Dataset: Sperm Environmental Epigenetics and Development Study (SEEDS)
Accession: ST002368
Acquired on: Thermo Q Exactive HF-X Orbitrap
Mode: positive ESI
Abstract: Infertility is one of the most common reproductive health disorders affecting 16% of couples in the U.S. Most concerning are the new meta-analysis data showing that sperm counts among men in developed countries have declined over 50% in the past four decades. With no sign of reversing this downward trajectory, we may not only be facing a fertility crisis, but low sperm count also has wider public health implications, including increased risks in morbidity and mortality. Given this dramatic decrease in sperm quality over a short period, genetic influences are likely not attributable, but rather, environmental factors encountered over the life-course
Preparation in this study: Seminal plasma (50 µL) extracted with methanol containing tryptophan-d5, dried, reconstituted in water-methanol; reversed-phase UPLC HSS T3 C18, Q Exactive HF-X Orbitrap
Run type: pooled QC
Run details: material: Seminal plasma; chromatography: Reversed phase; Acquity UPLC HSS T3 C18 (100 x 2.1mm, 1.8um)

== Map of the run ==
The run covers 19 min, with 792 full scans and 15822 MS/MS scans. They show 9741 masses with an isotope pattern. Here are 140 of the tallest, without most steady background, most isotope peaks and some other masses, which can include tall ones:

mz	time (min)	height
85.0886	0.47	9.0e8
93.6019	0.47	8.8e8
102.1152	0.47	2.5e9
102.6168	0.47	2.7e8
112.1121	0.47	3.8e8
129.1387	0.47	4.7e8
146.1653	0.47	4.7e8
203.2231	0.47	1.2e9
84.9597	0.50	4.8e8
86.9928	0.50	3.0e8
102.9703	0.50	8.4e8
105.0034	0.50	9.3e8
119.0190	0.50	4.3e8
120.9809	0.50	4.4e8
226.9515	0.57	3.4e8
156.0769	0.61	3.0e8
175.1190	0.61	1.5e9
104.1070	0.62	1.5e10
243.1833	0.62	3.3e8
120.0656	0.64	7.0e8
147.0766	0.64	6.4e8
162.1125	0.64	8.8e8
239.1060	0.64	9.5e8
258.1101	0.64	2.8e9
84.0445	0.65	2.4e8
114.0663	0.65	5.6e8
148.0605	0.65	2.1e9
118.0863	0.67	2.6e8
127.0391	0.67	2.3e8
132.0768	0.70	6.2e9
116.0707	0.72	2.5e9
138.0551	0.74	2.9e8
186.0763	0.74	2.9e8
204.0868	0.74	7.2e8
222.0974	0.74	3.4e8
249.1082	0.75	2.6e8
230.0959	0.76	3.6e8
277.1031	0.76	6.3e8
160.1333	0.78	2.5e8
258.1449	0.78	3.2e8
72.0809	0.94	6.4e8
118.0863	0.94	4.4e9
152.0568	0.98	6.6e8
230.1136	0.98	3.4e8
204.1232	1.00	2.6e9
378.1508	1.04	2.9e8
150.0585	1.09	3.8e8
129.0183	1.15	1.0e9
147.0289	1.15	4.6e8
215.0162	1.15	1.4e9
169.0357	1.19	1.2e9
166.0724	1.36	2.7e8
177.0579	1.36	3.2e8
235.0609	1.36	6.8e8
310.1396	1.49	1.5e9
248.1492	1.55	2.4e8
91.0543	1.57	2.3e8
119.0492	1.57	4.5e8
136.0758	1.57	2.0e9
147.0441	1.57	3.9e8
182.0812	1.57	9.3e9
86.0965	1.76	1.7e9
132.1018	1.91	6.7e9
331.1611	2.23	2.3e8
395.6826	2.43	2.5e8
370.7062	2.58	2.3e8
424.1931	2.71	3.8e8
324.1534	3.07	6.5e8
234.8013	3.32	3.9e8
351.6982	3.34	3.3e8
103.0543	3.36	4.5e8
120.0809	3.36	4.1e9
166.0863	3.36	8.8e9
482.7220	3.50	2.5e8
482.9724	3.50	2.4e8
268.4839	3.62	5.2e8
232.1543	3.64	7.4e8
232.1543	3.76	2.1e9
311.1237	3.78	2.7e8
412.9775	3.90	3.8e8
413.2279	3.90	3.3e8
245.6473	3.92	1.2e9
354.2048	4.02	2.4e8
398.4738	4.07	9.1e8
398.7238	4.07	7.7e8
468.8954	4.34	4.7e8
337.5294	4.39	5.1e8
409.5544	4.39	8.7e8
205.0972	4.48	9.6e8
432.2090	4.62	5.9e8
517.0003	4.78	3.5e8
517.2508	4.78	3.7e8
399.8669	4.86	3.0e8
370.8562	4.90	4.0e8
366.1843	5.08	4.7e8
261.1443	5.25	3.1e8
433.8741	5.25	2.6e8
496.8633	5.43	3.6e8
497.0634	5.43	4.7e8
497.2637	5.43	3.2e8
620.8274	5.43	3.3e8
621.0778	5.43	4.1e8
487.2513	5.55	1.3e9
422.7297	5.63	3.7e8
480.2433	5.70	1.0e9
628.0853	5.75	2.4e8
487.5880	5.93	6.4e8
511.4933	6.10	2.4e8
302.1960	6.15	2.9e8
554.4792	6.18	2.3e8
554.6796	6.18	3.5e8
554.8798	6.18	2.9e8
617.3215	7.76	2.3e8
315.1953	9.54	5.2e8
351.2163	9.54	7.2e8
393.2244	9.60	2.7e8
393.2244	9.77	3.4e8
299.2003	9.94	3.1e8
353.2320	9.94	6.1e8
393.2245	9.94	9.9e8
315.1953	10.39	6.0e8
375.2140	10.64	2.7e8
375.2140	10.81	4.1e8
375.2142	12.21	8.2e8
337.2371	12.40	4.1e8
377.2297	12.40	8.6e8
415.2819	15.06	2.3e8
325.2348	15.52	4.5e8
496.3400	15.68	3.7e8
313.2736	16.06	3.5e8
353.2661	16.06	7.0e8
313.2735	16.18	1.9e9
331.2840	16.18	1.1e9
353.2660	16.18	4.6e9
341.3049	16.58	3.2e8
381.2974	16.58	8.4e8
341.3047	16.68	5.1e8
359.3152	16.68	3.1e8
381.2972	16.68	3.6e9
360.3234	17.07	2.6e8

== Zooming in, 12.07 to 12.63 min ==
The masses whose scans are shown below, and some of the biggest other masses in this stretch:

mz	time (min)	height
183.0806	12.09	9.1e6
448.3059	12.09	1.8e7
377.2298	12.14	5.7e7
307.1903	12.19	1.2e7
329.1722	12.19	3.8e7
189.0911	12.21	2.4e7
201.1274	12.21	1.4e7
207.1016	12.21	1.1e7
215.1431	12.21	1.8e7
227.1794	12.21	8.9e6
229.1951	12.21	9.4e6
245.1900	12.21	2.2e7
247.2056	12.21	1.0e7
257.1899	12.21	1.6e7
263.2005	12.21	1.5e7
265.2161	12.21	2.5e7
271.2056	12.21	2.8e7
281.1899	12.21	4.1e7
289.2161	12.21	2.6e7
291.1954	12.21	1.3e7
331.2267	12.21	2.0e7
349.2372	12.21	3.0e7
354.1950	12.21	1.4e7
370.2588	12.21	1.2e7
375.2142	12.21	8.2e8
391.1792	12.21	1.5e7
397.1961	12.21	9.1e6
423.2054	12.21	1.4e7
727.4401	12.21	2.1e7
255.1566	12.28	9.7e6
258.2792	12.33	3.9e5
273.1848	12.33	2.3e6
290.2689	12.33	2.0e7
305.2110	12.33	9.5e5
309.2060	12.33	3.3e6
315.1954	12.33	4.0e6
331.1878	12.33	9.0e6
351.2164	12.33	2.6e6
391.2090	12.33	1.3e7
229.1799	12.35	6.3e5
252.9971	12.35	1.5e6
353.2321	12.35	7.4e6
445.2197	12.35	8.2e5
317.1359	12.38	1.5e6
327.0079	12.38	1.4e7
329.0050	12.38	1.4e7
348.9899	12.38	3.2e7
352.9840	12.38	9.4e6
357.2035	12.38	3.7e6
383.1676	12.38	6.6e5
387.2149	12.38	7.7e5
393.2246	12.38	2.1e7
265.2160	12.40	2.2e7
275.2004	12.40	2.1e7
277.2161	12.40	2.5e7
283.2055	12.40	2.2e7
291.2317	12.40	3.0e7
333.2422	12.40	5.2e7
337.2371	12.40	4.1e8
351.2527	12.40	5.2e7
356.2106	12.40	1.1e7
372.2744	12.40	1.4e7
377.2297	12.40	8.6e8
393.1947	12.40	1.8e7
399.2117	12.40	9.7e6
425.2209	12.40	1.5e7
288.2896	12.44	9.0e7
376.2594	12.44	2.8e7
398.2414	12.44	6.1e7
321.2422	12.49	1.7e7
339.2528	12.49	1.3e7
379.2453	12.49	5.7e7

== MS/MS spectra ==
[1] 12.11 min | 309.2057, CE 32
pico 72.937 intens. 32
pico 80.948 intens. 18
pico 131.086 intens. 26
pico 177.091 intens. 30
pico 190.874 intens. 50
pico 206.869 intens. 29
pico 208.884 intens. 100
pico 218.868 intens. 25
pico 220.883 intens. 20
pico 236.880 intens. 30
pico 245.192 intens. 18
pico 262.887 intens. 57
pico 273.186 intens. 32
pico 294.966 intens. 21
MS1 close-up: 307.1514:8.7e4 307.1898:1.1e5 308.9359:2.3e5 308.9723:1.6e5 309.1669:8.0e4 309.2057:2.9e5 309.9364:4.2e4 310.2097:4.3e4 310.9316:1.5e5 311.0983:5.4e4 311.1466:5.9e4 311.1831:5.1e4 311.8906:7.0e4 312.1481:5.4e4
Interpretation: Neutral losses: 2 H2O to 273.186. Low-mass fragments fit 131.086 C10H11+. The spectrum may be mixed.

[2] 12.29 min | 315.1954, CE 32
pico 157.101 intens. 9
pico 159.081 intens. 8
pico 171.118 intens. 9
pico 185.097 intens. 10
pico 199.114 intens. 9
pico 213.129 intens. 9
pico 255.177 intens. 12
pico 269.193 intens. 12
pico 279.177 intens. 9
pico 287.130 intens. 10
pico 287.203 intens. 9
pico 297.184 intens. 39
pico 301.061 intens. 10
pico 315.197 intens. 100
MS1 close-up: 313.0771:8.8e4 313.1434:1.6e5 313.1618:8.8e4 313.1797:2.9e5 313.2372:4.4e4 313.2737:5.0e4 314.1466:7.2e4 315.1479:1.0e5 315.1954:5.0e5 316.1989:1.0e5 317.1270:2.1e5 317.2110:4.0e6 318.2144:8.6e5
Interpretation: Composition C20H27O3+; not identified further. Confidence 1.00.
Annotated peaks: 157.101 C12H13+ (C8H14O3 lost) | 159.081 C11H11O+ (C9H16O2 lost) | 171.118 C13H15+ (C7H12O3 lost) | 185.097 C13H13O+ (C7H14O2 lost) | 297.184 C20H25O2+ (H2O lost) | 315.197 C20H27O3+ (precursor)

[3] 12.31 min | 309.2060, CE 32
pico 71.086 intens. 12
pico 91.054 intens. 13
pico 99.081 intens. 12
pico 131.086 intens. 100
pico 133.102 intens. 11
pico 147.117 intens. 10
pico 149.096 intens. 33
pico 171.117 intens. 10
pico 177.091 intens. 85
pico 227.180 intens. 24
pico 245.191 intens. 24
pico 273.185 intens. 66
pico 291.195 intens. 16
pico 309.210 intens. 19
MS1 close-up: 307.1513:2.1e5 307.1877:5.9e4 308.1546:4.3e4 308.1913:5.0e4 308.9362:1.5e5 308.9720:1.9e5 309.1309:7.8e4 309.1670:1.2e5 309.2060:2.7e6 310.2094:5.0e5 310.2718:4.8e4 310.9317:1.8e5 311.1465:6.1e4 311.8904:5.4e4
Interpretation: Composition C18H29O4+; not identified further. Confidence 0.99.
Annotated peaks: 71.086 C5H11+ | 91.054 C7H7+ | 99.081 C6H11O+ | 131.086 C10H11+ (C8H18O4 lost) | 133.102 C10H13+ (C8H16O4 lost) | 147.117 C11H15+ (C7H14O4 lost) | 149.096 C10H13O+ (C8H16O3 lost) | 177.091 C11H13O2+ (C7H16O2 lost) | 227.180 C17H23+ | 245.191 C17H25O+ (CH2O2 + H2O lost) | 273.185 C18H25O2+ (2 H2O lost) | 291.195 C18H27O3+ (H2O lost)

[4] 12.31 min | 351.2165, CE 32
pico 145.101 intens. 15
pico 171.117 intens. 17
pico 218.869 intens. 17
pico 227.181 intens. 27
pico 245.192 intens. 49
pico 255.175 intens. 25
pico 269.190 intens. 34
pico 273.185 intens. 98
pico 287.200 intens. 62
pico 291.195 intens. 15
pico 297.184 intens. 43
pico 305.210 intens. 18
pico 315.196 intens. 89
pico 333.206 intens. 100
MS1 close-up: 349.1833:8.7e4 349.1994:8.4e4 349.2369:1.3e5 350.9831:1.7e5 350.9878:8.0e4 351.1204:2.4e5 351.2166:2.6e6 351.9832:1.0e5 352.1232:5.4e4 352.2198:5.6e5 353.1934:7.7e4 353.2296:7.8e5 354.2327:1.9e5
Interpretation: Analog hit: Prostaglandin E2 | CCCCCC(O)C=CC1C(O)CC(=O)C1CC=CCCCC(=O)O | [M+H-H2O]+ | delta +15.9949 | +O. Ion formula C20H31O5+. The scaffold is a hypothesis.
Annotated peaks: 145.101 C11H13+ | 171.117 C13H15+ (C7H16O5 lost) | 255.175 C18H23O+ | 269.190 C19H25O+ | 273.185 C18H25O2+ (C2H6O3 lost) | 287.200 C19H27O2+ (CH2O2 + H2O lost) | 291.195 C18H27O3+ (C2H4O2 lost) | 297.184 C20H25O2+ (3 H2O lost) | 305.210 C19H29O3+ (CH2O2 lost) | 315.196 C20H27O3+ (2 H2O lost) | 333.206 C20H29O4+ (H2O lost)

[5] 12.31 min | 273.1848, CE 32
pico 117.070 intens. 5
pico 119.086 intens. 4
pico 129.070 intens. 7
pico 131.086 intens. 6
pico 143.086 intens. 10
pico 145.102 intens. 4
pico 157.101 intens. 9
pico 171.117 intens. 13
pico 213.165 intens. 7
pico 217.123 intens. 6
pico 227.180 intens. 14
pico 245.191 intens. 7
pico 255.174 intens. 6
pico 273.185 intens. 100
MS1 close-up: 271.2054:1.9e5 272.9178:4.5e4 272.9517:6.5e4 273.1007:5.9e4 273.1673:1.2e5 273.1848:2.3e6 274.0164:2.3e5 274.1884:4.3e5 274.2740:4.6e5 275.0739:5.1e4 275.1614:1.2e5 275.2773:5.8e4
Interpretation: Elutes with scan 4, whose fragments include this mass, so it may be a piece formed before the scan. Without that clue: Composition C18H25O2+; not identified further. Confidence 1.00.
Annotated peaks: 117.070 C9H9+ (C9H16O2 lost) | 119.086 C9H11+ (C9H14O2 lost) | 129.070 C10H9+ (C8H16O2 lost) | 131.086 C10H11+ (C8H14O2 lost) | 143.086 C11H11+ (C7H14O2 lost) | 145.102 C11H13+ (C7H12O2 lost) | 157.101 C12H13+ (C6H12O2 lost) | 171.117 C13H15+ (C5H10O2 lost) | 217.123 C14H17O2+ (C4H8 lost) | 227.180 C17H23+ (CH2O2 lost) | 245.191 C17H25O+ (CO lost) | 255.174 C18H23O+ (H2O lost) | 273.185 C18H25O2+ (precursor)

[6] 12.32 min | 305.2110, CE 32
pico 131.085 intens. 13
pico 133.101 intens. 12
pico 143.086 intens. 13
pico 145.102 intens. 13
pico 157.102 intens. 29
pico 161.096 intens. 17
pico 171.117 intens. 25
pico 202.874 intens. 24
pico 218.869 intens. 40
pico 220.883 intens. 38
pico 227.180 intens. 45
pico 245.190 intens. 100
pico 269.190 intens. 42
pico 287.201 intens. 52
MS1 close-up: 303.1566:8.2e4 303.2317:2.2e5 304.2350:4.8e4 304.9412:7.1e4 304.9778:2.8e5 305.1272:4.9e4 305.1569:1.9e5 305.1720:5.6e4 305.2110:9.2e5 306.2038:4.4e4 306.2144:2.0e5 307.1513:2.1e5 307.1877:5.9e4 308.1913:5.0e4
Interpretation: Appears at about the same time as scan 4, which has this ion among its fragments, so it may be a piece broken off in the ion source. Without that clue: Composition C19H29O3+; not identified further. Confidence 1.00.
Annotated peaks: 131.085 C10H11+ (C9H18O3 lost) | 133.101 C10H13+ (C9H16O3 lost) | 143.086 C11H11+ (C8H18O3 lost) | 145.102 C11H13+ (C8H16O3 lost) | 157.102 C12H13+ (C7H16O3 lost) | 161.096 C11H13O+ (C8H16O2 lost) | 171.117 C13H15+ (C6H14O3 lost) | 227.180 C17H23+ (C2H6O3 lost) | 245.190 C17H25O+ (C2H4O2 lost) | 269.190 C19H25O+ (2 H2O lost) | 287.201 C19H27O2+ (H2O lost)

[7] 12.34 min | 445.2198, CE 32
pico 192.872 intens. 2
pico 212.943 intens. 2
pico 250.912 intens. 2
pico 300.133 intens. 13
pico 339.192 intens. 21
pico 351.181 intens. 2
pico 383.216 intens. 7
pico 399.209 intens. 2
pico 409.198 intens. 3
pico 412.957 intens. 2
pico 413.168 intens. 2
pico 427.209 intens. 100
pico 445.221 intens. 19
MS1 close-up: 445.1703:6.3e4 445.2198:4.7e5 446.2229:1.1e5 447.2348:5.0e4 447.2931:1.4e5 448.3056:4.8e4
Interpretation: Best ion formula, uncertain: C23H34NaO7+. Confidence 0.65.
Annotated peaks: 300.133 C16H21NaO4+• | 427.209 C23H32NaO6+ (H2O lost) | 445.221 C23H34NaO7+ (precursor)

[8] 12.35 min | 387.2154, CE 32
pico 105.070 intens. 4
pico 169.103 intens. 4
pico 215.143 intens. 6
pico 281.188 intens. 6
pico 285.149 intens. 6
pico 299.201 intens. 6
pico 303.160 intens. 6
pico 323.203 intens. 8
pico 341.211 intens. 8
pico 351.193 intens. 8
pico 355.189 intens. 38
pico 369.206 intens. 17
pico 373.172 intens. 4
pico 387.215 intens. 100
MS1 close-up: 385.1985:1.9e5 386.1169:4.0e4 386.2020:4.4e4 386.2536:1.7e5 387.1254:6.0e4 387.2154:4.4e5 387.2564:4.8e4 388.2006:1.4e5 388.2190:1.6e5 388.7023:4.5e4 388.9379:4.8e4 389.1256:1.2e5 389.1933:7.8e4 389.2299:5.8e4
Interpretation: Likely formula C21H32O5 ([M+Na]+, ion C21H32NaO5+). This scan alone may not settle the call. Confidence 0.79.
Structure candidates for C21H32O5 [M+Na]+, most likely first: Hericenol D, COCc1c(CO)cc(OC)c(CC=C(C)CC=CC(C)(C)OC)c1O (0.10) | COC(C)(C)C(O)CCC(C)C1CCC(C)c2c(O)cc(C(=O)O)cc21 (0.05) | COCc1c(CO)cc(OC)c(CC=C(C)CC(C=C(C)C)OC)c1O (0.03) | not listed (0.82)
Annotated peaks: 105.070 C8H9+ | 215.143 C15H19O+ (C6H13NaO4 lost) | 281.188 C18H26NaO+ (C3H6O4 lost) | 285.149 C18H21O3+ | 299.201 C20H27O2+ | 303.160 C18H23O4+ | 355.189 C20H28NaO4+ (CH4O lost) | 387.215 C21H32NaO5+ (precursor)

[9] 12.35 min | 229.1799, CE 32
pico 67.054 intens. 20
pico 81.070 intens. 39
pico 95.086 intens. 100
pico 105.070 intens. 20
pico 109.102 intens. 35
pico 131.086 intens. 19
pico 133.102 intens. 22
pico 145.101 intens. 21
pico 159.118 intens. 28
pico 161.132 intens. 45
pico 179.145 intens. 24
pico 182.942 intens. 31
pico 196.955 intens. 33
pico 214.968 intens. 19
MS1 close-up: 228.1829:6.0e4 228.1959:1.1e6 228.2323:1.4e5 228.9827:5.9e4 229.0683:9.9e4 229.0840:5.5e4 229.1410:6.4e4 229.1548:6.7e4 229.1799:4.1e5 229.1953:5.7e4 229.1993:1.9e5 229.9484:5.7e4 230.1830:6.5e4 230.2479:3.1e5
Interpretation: Best ion formula, uncertain: C13H25O3+. Confidence 0.70. The spectrum may be mixed.
Annotated peaks: 67.054 C5H7+ (C8H18O3 lost) | 81.070 C6H9+ (C7H16O3 lost) | 95.086 C7H11+ (C6H14O3 lost) | 105.070 C8H9+ | 109.102 C8H13+ (C5H12O3 lost) | 131.086 C10H11+ | 133.102 C10H13+ | 145.101 C11H13+ | 161.132 C12H17+

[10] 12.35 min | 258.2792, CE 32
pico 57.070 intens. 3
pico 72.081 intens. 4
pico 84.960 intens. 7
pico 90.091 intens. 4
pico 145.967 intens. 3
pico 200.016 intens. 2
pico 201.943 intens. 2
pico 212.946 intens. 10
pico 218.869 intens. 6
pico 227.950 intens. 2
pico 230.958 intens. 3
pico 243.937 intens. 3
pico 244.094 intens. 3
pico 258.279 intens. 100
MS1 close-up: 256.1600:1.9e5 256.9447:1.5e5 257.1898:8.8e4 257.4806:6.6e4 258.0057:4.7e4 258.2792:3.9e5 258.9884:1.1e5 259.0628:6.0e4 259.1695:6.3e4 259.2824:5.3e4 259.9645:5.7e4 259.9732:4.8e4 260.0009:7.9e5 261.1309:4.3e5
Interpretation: Low-mass fragments fit 90.091 C4H12NO+, 72.081 C4H10N+, 57.070 C4H9+.

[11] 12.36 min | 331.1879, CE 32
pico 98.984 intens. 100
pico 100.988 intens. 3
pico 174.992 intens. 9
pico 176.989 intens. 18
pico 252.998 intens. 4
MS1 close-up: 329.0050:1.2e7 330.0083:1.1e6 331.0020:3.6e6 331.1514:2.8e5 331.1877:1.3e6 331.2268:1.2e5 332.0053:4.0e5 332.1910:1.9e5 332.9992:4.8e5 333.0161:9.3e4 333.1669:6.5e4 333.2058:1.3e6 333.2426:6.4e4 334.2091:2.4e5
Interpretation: Best ion formula, uncertain: C18H28NaO4+. Confidence 0.78. The spectrum may be mixed.

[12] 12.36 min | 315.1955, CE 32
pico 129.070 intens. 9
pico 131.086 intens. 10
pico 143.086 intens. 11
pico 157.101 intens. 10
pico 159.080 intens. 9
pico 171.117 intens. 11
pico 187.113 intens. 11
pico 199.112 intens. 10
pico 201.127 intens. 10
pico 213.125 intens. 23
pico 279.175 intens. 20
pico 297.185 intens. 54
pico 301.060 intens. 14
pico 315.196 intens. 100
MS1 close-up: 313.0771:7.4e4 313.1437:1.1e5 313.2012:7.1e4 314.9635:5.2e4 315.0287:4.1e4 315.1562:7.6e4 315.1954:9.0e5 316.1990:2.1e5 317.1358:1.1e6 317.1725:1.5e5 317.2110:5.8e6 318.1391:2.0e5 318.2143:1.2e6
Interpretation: Composition C20H27O3+; not identified further. Possibly formed in the source. Confidence 1.00.
Annotated peaks: 129.070 C10H9+ (C10H18O3 lost) | 131.086 C10H11+ (C10H16O3 lost) | 143.086 C11H11+ (C9H16O3 lost) | 157.101 C12H13+ (C8H14O3 lost) | 159.080 C11H11O+ (C9H16O2 lost) | 171.117 C13H15+ (C7H12O3 lost) | 199.112 C14H15O+ (C6H12O2 lost) | 201.127 C14H17O+ (C6H10O2 lost) | 279.175 C20H23O+ (2 H2O lost) | 297.185 C20H25O2+ (H2O lost) | 315.196 C20H27O3+ (precursor)

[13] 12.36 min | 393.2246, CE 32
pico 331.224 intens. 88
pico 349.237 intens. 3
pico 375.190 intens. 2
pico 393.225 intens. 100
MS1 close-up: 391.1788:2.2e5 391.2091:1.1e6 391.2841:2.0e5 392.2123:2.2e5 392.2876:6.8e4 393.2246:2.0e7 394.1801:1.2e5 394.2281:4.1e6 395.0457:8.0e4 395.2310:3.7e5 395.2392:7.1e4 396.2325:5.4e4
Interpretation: Best ion formula, uncertain: C20H34NaO6+. Confidence 0.73.
Annotated peaks: 331.224 C19H32NaO3+ (CH2O3 lost) | 393.225 C20H34NaO6+ (precursor)

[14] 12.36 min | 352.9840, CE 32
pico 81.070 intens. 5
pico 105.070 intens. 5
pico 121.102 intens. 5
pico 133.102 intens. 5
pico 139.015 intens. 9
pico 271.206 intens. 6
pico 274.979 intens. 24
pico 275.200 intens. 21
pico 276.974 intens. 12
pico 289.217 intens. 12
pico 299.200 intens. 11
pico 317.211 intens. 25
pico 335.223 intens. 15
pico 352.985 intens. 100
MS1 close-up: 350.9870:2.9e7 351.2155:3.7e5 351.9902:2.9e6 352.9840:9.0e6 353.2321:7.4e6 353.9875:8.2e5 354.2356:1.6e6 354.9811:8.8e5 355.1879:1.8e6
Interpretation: Reads as inorganic or metal-containing ion. This scan alone may not settle the call. Confidence 0.78.

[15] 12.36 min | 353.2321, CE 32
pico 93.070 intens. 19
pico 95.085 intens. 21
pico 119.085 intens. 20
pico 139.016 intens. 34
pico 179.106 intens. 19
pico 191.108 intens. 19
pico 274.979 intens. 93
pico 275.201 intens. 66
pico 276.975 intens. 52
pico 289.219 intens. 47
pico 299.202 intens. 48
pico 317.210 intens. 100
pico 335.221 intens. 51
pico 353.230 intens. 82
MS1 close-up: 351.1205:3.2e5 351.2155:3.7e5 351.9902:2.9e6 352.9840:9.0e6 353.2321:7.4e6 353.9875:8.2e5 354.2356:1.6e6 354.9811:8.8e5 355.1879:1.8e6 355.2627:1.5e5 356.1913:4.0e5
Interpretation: Likely formula C20H32O5 ([M+H]+, ion C20H33O5+). Confidence 0.82. The spectrum may be mixed.
Annotated peaks: 93.070 C7H9+ | 95.085 C7H11+ | 119.085 C9H11+ | 179.106 C11H15O2+ (C9H18O3 lost) | 191.108 C12H15O2+ (C8H18O3 lost) | 275.201 C18H27O2+ (C2H6O3 lost) | 317.210 C20H29O3+ (2 H2O lost) | 335.221 C20H31O4+ (H2O lost) | 353.230 C20H33O5+ (precursor)

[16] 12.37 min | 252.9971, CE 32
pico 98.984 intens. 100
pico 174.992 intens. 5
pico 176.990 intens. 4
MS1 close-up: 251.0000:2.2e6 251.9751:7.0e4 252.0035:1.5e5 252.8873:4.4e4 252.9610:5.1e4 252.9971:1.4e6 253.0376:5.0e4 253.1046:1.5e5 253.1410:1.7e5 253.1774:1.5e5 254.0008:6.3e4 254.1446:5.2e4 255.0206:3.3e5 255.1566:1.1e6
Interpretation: Likely formula C6H13Cl2O4P ([M+H]+, ion C6H14Cl2O4P+). The selected precursor is its M+2 isotope peak. Confidence 0.89.

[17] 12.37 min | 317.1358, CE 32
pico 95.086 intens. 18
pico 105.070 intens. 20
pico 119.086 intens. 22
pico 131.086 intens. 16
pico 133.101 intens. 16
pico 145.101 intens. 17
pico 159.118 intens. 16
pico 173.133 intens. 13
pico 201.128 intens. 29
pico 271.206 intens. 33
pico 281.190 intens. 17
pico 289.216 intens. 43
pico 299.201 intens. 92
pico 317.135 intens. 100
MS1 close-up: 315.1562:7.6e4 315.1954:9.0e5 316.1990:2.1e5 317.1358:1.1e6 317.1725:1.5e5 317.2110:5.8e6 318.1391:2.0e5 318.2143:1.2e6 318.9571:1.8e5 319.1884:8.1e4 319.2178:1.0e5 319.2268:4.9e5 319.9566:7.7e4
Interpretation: Likely formula C16H22O5 ([M+Na]+, ion C16H22NaO5+). Confidence 0.81. The spectrum may be mixed.
Annotated peaks: 95.086 C7H11+ | 105.070 C8H9+ | 119.086 C9H11+ (C7H11NaO5 lost) | 131.086 C10H11+ (C6H11NaO5 lost) | 133.101 C10H13+ (C6H9NaO5 lost) | 145.101 C11H13+ (C5H9NaO5 lost) | 159.118 C12H15+ (C4H7NaO5 lost) | 173.133 C13H17+ (C3H5NaO5 lost) | 201.128 C14H17O+ (C2H5NaO4 lost) | 317.135 C16H22NaO5+ (precursor)

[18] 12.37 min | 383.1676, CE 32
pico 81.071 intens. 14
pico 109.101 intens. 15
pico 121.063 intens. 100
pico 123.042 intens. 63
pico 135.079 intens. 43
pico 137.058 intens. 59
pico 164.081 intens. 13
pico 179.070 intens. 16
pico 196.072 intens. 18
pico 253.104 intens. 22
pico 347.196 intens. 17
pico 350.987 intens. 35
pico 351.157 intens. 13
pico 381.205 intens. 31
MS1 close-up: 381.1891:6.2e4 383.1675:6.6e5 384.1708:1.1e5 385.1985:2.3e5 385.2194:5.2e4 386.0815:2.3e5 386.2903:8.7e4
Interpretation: Best ion formula, uncertain: C17H28NaO8+. Confidence 0.51.
Annotated peaks: 81.071 C6H9+ | 109.101 C8H13+ | 121.063 C6H10NaO+ | 123.042 C5H8NaO2+ | 135.079 C7H12NaO+ | 137.058 C6H10NaO2+ | 179.070 C10H11O3+ | 253.104 C11H18NaO5+ (C6H10O3 lost)

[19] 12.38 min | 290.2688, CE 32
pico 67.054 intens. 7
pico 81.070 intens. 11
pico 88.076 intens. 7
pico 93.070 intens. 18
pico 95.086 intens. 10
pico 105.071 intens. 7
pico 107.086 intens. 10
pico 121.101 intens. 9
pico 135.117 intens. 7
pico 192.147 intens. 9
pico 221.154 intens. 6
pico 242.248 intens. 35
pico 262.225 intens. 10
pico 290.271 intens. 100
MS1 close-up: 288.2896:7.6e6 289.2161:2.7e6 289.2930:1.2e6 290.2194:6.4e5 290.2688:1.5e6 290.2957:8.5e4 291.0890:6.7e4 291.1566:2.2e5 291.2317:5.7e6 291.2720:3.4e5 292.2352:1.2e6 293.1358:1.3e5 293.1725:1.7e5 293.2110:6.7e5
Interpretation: Likely formula C16H35NO3 ([M+H]+, ion C16H36NO3+). This scan alone may not settle the call. Confidence 0.79.
Structure candidates for C16H35NO3 [M+H]+, most likely first: N,N-bis(2-hydroxyethyl)dodecan-1-amine oxide, CCCCCCCCCCCC[N+]([O-])(CCO)CCO (0.40) | not listed (0.60)
Annotated peaks: 67.054 C5H7+ | 81.070 C6H9+ | 88.076 C4H10NO+ | 93.070 C7H9+ | 95.086 C7H11+ | 105.071 C8H9+ | 107.086 C8H11+ | 121.101 C9H13+ | 135.117 C10H15+ | 242.248 C15H32NO+ (CH4O2 lost) | 290.271 C16H36NO3+ (precursor)

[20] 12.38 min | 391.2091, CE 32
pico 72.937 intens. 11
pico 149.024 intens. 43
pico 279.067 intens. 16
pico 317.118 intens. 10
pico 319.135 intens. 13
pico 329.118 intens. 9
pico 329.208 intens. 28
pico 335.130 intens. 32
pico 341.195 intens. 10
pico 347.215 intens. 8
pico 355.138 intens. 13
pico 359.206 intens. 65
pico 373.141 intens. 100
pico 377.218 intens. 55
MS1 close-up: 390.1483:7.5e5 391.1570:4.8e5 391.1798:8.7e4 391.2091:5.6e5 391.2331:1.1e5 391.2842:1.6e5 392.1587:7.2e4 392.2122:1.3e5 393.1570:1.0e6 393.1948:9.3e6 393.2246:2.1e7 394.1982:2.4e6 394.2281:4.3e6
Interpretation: Best ion formula, uncertain: C20H32NaO6+. This scan alone may not settle the call. Some main peaks are unassigned, so the spectrum may be mixed. The spectrum may be mixed.

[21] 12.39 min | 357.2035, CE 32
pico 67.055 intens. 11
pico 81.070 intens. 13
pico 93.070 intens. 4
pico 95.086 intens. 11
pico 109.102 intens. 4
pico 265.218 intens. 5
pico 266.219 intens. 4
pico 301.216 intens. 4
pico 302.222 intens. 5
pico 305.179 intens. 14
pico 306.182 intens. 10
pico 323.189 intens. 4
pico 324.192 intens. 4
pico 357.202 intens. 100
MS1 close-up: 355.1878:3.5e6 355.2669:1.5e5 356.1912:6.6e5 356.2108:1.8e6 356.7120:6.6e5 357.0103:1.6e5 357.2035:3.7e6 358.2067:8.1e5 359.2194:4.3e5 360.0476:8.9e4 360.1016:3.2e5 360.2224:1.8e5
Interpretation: Best ion formula, uncertain: C20H30NaO4+. Confidence 0.59.
Annotated peaks: 67.055 C5H7+ | 81.070 C6H9+ | 93.070 C7H9+ | 95.086 C7H11+ | 109.102 C8H13+ | 306.182 C18H26O4+• | 357.202 C20H30NaO4+ (precursor)

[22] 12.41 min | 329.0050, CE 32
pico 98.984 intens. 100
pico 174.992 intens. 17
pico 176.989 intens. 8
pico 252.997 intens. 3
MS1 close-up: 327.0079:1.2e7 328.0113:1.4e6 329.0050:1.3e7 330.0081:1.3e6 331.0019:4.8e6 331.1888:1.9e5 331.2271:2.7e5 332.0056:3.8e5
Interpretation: Best ion formula, uncertain: C9H19Cl3O4P+. The selected precursor is its M+2 isotope peak. Confidence 0.78.

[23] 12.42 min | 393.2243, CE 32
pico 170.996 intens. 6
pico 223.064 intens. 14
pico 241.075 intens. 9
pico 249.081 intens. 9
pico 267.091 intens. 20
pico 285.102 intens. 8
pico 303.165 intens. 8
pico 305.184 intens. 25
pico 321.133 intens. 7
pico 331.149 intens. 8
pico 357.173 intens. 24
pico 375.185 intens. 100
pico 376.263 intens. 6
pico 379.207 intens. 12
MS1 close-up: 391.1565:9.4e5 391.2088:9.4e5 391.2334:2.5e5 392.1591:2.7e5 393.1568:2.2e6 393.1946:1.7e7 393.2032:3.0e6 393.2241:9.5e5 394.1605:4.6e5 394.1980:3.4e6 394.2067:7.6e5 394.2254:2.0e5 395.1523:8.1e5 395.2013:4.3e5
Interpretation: Best ion formula, uncertain: C20H34NaO6+. This scan alone may not settle the call. Some main peaks are unassigned, so the spectrum may be mixed. The spectrum may be mixed.

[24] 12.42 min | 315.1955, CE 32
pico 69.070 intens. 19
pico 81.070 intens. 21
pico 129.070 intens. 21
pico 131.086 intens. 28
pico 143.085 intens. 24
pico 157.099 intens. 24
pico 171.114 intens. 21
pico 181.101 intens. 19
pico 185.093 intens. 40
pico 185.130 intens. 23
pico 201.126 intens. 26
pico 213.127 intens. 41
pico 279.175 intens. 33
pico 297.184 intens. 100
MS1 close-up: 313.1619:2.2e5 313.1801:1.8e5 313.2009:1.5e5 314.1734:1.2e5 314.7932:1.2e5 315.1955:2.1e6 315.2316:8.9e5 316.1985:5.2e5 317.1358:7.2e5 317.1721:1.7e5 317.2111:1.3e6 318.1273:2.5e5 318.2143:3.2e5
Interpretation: Neutral losses: H2O to 297.184, 2 H2O to 279.175. Low-mass fragments fit 143.085 C11H11+, 131.086 C10H11+, 129.070 C10H9+, 81.070 C6H9+, 69.070 C5H9+.

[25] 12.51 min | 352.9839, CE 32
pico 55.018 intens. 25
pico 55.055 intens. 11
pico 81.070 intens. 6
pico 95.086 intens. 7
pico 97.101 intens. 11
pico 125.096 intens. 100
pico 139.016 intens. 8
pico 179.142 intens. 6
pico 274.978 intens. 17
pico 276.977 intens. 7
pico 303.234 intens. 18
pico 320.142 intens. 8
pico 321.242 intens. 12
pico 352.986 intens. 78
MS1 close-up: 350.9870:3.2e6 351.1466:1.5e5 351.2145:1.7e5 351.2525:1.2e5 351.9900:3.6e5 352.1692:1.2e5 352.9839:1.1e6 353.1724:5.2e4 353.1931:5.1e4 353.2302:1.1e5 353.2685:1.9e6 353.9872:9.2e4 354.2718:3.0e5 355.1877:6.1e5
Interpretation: Reads as inorganic or metal-containing ion. This scan alone may not settle the call. Confidence 0.78. The spectrum may be mixed.

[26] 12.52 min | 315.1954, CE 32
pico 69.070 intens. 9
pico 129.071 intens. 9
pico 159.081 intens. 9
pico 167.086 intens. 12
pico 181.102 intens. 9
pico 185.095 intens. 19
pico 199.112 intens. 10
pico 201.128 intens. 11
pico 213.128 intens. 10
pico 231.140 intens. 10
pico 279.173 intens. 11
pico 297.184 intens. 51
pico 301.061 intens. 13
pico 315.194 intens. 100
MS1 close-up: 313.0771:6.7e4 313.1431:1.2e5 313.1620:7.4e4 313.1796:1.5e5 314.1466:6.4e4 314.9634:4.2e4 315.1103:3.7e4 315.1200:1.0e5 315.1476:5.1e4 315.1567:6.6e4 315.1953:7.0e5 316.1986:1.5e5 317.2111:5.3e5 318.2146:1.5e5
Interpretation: Composition C20H27O3+; not identified further. Confidence 0.99.
Structure candidates for C20H28O4 [M+H-H2O]+, most likely first: PGB3 (LMFA03010141), CCC=CCC(O)C=CC1=C(CC=CCCCC(=O)O)C(=O)CC1 (0.15) | Delta(12)-prostaglandin J3, CCC=CCC(O)CC=C1C(=O)C=CC1CC=CCCCC(=O)O (0.06) | not listed (0.79)
Annotated peaks: 69.070 C5H9+ | 129.071 C10H9+ (C10H18O3 lost) | 159.081 C11H11O+ (C9H16O2 lost) | 167.086 C13H11+ (C7H16O3 lost) | 181.102 C14H13+ (C6H14O3 lost) | 199.112 C14H15O+ (C6H12O2 lost) | 201.128 C14H17O+ (C6H10O2 lost) | 213.128 C15H17O+ (C5H10O2 lost) | 297.184 C20H25O2+ (H2O lost) | 315.194 C20H27O3+ (precursor)

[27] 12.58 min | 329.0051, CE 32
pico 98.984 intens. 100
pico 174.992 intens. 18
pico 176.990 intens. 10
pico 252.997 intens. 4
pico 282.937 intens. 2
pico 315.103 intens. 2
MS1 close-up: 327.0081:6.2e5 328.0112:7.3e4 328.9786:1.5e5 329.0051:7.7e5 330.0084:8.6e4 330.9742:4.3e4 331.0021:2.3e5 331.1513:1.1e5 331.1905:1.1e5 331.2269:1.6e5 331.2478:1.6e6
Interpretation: Reads as inorganic or metal-containing ion. Confidence 0.80.

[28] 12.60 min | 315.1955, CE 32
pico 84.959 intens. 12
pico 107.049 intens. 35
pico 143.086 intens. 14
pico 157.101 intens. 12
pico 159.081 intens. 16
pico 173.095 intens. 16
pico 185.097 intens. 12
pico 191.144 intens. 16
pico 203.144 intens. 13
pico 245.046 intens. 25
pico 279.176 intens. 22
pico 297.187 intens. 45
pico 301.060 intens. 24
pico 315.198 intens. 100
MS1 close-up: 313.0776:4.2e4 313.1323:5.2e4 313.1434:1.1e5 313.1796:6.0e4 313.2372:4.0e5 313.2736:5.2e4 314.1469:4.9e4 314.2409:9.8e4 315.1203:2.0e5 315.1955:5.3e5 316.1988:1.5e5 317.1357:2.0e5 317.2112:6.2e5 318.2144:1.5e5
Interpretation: Neutral losses: 2 H2O to 279.176. Low-mass fragments fit 157.101 C12H13+, 107.049 C7H7O+.

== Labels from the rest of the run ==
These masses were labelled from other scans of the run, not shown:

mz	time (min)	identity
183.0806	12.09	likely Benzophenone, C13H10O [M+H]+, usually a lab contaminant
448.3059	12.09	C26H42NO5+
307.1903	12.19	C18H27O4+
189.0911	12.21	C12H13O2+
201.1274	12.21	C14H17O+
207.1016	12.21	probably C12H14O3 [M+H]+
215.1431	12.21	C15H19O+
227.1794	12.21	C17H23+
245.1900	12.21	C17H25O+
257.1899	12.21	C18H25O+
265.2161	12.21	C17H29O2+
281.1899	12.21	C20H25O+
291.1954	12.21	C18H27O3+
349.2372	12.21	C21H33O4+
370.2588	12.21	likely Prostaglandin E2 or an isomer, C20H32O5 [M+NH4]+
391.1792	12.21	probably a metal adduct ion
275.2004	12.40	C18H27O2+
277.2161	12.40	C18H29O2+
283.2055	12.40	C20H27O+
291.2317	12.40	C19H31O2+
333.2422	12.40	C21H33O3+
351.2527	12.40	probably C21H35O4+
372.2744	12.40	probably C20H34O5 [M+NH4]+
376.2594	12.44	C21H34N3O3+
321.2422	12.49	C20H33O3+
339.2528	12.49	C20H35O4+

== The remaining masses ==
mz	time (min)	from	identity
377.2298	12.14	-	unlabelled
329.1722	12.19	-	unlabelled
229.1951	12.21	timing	probably [M+H-2H2O]+ of the molecule that gives 265.2161 (C17H28O2)
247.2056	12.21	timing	probably [M+H-H2O]+ of the molecule that gives 265.2161 (C17H28O2)
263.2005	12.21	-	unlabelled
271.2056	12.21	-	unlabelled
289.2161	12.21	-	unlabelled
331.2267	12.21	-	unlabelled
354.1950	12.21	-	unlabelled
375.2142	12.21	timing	probably [M+Na]+ of the molecule that gives 370.2588 (likely Prostaglandin E2 or an isomer)
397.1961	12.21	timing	probably [M+2Na-H]+ of the molecule that gives 370.2588 (likely Prostaglandin E2 or an isomer)
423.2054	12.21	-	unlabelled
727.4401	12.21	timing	probably [2M+Na]+ of the molecule that gives 370.2588 (likely Prostaglandin E2 or an isomer)
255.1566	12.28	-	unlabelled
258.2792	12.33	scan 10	unlabelled
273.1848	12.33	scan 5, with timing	C18H25O2+, probably an in-source fragment of the molecule that gives 351.2164 (C20H31O5+)
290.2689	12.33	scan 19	probably C16H35NO3 [M+H]+
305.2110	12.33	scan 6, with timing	C19H29O3+, probably an in-source fragment of the molecule that gives 351.2164 (C20H31O5+)
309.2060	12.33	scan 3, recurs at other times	C18H29O4+ (perhaps background, or a peak's tail)
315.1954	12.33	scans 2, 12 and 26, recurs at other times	C20H27O3+ (perhaps background, or a peak's tail)
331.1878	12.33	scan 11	tentatively C18H28NaO4+ (the spectrum may be mixed)
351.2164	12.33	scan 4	C20H31O5+
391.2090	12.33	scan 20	tentatively C20H32NaO6+ (the spectrum may be mixed)
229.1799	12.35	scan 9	tentatively C13H25O3+ (the spectrum may be mixed)
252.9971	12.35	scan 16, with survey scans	probably an isotope peak of 251.0001
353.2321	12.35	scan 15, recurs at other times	probably C20H32O5 [M+H]+ (the spectrum may be mixed) (perhaps background, or a peak's tail)
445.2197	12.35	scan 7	tentatively C23H34NaO7+
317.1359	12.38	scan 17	probably C16H22O5 [M+Na]+ (the spectrum may be mixed)
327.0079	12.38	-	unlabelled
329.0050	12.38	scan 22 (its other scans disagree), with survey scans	probably an isotope peak of 327.0079
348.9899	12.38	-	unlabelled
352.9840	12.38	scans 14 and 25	probably an inorganic or metal-containing ion
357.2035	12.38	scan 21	tentatively C20H30NaO4+
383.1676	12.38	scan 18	tentatively C17H28NaO8+
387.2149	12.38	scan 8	probably C21H32O5 [M+Na]+
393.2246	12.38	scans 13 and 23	tentatively C20H34NaO6+
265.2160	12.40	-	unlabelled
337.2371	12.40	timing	probably [M+H-H2O]+ of the molecule that gives 372.2744 (C20H34O5)
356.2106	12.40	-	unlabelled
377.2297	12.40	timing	probably [M+Na]+ of the molecule that gives 372.2744 (C20H34O5)
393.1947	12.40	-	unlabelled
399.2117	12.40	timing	probably [M+2Na-H]+ of the molecule that gives 372.2744 (C20H34O5)
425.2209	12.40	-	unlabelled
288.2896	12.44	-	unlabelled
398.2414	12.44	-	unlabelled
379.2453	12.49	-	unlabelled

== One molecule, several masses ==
- At 12.21 min, 4 masses probably come from one molecule, likely Prostaglandin E2 or an isomer (C20H32O5): 370.2588 [M+NH4]+, 375.2142 [M+Na]+, 397.1961 [M+2Na-H]+ and 727.4401 [2M+Na]+.
- At 12.21 min, 3 masses probably come from one molecule, C17H28O2: 265.2161 [M+H]+, 247.2056 [M+H-H2O]+ and 229.1951 [M+H-2H2O]+.
- At 12.40 min, 4 masses probably come from one molecule, C20H34O5: 372.2744 [M+NH4]+, 377.2297 [M+Na]+, 337.2371 [M+H-H2O]+ and 399.2117 [M+2Na-H]+.